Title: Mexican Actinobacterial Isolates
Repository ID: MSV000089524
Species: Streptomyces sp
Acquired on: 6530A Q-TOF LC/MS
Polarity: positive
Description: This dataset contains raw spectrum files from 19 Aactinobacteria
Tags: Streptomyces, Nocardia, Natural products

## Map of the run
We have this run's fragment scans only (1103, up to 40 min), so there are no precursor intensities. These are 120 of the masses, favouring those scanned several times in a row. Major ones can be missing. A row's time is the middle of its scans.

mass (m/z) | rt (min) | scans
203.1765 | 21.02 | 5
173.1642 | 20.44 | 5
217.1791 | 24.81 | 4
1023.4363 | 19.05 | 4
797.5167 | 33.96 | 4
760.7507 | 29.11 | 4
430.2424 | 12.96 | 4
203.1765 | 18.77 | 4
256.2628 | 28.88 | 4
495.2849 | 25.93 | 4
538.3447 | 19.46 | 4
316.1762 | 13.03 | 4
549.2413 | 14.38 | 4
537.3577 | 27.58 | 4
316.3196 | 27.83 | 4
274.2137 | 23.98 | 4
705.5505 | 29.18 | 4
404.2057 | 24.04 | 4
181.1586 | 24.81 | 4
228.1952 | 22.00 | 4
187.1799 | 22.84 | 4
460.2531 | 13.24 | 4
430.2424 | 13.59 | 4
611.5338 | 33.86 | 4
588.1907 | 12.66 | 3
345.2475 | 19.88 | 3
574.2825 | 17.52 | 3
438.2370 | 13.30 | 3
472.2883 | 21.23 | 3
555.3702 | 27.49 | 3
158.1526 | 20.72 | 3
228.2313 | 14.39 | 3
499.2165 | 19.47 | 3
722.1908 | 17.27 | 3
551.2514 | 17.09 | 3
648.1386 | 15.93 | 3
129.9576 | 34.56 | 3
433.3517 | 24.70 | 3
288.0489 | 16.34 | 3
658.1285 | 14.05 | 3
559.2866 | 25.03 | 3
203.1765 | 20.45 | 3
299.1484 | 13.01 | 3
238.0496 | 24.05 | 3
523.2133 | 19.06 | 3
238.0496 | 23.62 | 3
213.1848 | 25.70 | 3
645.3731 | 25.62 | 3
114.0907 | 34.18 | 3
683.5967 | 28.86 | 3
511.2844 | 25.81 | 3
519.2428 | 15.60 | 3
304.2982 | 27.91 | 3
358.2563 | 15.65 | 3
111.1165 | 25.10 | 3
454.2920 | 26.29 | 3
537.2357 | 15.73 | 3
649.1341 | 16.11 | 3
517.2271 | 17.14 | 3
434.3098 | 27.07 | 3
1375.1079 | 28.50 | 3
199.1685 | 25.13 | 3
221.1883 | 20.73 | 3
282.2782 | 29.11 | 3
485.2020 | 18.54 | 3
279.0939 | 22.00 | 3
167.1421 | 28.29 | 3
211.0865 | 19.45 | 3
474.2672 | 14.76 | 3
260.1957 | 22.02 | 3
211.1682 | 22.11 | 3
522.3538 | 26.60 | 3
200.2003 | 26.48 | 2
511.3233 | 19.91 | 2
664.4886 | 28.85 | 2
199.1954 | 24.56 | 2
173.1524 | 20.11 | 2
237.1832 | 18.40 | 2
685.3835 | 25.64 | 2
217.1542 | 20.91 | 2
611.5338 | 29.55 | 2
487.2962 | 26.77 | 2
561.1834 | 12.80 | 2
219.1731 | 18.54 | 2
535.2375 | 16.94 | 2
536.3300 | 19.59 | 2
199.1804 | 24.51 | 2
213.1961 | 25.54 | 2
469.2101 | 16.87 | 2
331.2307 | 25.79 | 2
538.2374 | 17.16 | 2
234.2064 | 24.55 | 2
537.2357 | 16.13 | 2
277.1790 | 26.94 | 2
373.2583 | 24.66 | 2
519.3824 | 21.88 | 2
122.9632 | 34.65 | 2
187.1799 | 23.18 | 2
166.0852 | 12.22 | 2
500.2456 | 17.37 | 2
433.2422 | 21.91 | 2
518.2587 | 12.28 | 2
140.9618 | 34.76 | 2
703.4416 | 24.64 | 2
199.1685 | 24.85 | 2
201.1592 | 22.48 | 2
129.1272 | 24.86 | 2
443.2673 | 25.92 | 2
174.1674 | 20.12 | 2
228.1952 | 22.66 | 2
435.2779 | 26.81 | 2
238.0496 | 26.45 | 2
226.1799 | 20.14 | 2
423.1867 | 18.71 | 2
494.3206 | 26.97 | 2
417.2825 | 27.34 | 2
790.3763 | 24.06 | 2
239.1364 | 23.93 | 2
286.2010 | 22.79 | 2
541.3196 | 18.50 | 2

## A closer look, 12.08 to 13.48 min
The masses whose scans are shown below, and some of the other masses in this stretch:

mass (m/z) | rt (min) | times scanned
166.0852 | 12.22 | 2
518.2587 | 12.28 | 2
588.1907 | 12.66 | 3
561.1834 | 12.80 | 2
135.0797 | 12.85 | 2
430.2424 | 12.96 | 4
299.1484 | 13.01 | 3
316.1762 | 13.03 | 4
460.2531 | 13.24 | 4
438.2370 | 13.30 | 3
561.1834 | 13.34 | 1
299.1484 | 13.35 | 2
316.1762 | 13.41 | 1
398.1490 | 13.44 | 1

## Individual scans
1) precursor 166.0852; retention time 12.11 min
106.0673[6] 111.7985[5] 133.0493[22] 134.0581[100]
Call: Ion formula probably C9H12NO2+.
Ranked candidates for C9H11NO2 [M+H]+:
35% Methyl 2-(methylamino)benzoate, CNc1ccccc1C(=O)OC
65% none of these
Assigned peaks:
m/z 134.0581 C8H8NO+ (CH4O lost)

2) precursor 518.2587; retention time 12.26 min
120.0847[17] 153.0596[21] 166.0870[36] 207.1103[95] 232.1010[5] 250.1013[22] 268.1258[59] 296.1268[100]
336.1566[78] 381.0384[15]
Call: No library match. Formula candidates: C28H40NO6S+ 0.11.

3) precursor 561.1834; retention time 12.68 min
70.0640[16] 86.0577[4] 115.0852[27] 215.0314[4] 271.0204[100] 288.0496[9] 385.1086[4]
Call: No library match. No formula scored well. Small ions: 115.0852 C5H11N2O+, 70.0640 C4H8N+. Possible markers: 70.0640 (proline immonium).

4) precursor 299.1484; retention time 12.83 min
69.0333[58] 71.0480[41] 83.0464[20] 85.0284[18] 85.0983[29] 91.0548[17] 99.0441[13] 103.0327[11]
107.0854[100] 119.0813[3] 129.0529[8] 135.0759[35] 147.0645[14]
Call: Ion C15H23O6+, likely [M+H]+ of C15H22O6; structure open.
Ranked candidates for C15H22O6 [M+H]+:
11% Cc1ccc(C2OC(CO)C(O)C(C(O)CO)O2)cc1C
89% none of these
Assigned peaks:
m/z 69.0333 C4H5O+
m/z 71.0480 C4H7O+
m/z 85.0284 C4H5O2+
m/z 91.0548 C7H7+
m/z 99.0441 C5H7O2+
m/z 107.0854 C8H11+ (C7H12O6 lost)
m/z 129.0529 C6H9O3+ (C9H14O3 lost)
m/z 147.0645 C6H11O4+ (C9H12O2 lost)

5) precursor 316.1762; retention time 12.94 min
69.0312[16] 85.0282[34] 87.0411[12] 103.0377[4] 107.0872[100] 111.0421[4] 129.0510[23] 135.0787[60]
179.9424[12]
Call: Appears at about the same time as scan 4, and the two masses fit one molecule, C15H22O6, as [M+H]+ there and [M+NH4]+ here. Going by this scan only: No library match. No formula scored well. Small ions: 107.0872 C8H11+.

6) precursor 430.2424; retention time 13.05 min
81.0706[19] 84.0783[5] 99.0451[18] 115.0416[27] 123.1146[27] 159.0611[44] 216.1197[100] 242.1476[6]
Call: Ion formula probably C21H36NO8+. A better scan would help confirm this. Much of the strong signal is not assigned to this ion.

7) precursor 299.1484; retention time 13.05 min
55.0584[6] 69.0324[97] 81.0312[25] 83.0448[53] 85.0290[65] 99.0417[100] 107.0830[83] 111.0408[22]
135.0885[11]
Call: Ion formula C15H23O6+; adduct and structure open. A better scan would help confirm this. Much of the strong signal is not assigned to this ion.

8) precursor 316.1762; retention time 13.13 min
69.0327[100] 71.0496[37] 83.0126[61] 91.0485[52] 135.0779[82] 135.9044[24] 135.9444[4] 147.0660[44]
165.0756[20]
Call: This mass peaks at the same time as that of scan 4, and together they fit one molecule, C15H22O6, as [M+H]+ there and [M+NH4]+ here. From this scan alone: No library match. No formula scored well.

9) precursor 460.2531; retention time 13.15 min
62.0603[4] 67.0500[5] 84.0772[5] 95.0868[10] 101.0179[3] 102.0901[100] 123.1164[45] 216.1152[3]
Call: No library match. Formula candidates: C20H39NNaO9+ 0.20. Small ions: 95.0868 C7H11+.

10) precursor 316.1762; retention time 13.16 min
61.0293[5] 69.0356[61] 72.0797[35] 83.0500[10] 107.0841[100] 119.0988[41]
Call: This mass peaks at the same time as that of scan 4, and together they fit one molecule, C15H22O6, as [M+H]+ there and [M+NH4]+ here. Going by this scan only: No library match. No formula scored well. Small ions: 72.0797 C4H10N+, 61.0293 C2H5O2+.

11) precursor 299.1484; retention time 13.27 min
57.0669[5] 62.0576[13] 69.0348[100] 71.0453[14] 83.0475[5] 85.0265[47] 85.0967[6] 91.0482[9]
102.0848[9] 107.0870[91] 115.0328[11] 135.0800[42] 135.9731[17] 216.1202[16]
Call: Ion formula probably C15H23O6+.
Assigned peaks:
m/z 69.0348 C4H5O+
m/z 83.0475 C5H7O+
m/z 85.0265 C4H5O2+
m/z 107.0870 C8H11+ (C7H12O6 lost)
m/z 135.0800 C9H11O+ (C6H12O5 lost)

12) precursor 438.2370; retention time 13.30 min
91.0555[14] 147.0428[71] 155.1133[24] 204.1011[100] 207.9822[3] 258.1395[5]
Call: [M+H]+ of C25H31N3O4, probably Dicoumaroyl Spermidine, O=C(C=Cc1ccc(O)cc1)NCCCCNCCCNC(=O)C=Cc1ccc(O)cc1.
Ranked candidates for C25H31N3O4 [M+H]+:
82% Dicoumaroyl Spermidine, O=C(C=Cc1ccc(O)cc1)NCCCCNCCCNC(=O)C=Cc1ccc(O)cc1
18% none of these
Assigned peaks:
m/z 91.0555 C7H7+ benzyl/tropylium
m/z 147.0428 C9H7O2+ coumaroyl acylium
m/z 204.1011 C12H14NO2+ (*CCCNC(=O)C=Cc1ccc(O)cc1)

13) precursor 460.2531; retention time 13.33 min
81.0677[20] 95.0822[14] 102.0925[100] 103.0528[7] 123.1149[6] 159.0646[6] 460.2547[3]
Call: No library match. Formula candidates: C20H39NNaO9+ 0.25.

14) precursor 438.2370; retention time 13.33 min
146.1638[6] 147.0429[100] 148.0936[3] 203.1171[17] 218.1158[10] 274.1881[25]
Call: Tentatively Dicoumaroyl Spermidine, O=C(C=Cc1ccc(O)cc1)NCCCCNCCCNC(=O)C=Cc1ccc(O)cc1 or a related isomer (C25H31N3O4, [M+H]+).
Ranked candidates for C25H31N3O4 [M+H]+:
49% Dicoumaroyl Spermidine, O=C(C=Cc1ccc(O)cc1)NCCCCNCCCNC(=O)C=Cc1ccc(O)cc1
51% none of these
Assigned peaks:
m/z 146.1638 C7H20N3+
m/z 147.0429 C9H7O2+
m/z 203.1171 C12H15N2O+

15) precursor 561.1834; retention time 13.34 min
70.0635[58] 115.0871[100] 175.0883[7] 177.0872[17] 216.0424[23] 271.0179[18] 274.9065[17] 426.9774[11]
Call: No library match. No formula scored well. Small ions: 115.0871 C5H11N2O+, 70.0635 C4H8N+. Possible markers: 70.0635 (proline immonium).

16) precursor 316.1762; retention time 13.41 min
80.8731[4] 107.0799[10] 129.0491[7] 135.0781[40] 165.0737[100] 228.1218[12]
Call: Ion formula probably C15H26NO6+. Another ion of the same compound would help confirm this.
Assigned peaks:
m/z 165.0737 C6H13O5+ (C9H13NO lost)
m/z 228.1218 C11H18NO4+ (C4H8O2 lost)

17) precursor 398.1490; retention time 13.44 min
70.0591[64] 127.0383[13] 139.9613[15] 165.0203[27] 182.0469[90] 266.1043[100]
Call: Ion C16H24N5O5S+, likely [M+H]+ of C16H23N5O5S; structure open.
Ranked candidates for C16H23N5O5S [M+H]+:
48% 2-Methylthioribosyl-trans-zeatin, CSc1nc(NCC=C(C)CO)c2ncn(C3OC(CO)C(O)C3O)c2n1
4% CSc1nc(NC(O)C=C(C)C)c2ncn(C3OC(CO)C(O)C3O)c2n1
48% none of these
Assigned peaks:
m/z 127.0383 C6H7O3+
m/z 165.0203 C5H9O4S+

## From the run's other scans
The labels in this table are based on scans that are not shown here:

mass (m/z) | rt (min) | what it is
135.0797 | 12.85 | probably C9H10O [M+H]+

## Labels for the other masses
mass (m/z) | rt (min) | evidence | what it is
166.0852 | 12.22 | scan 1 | tentatively C9H12NO2+
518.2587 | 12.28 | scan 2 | unknown
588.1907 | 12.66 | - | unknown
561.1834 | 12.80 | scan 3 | unknown
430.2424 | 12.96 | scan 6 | tentatively C21H36NO8+ (the spectrum may be mixed)
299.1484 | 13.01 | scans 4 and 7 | probably C15H22O6 [M+H]+
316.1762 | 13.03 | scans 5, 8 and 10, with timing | probably [M+NH4]+ of the molecule that gives 299.1484 (C15H22O6)
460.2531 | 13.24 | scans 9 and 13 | unknown
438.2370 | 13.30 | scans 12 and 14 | likely Dicoumaroyl Spermidine, C25H31N3O4 [M+H]+
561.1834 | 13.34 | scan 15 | unknown
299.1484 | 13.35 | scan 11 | tentatively C15H23O6+
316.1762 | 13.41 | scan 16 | tentatively C15H26NO6+
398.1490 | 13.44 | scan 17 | probably C16H23N5O5S [M+H]+

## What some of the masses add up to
- At 13.01 min, 2 masses probably come from one molecule, C15H22O6: 299.1484 [M+H]+ and 316.1762 [M+NH4]+.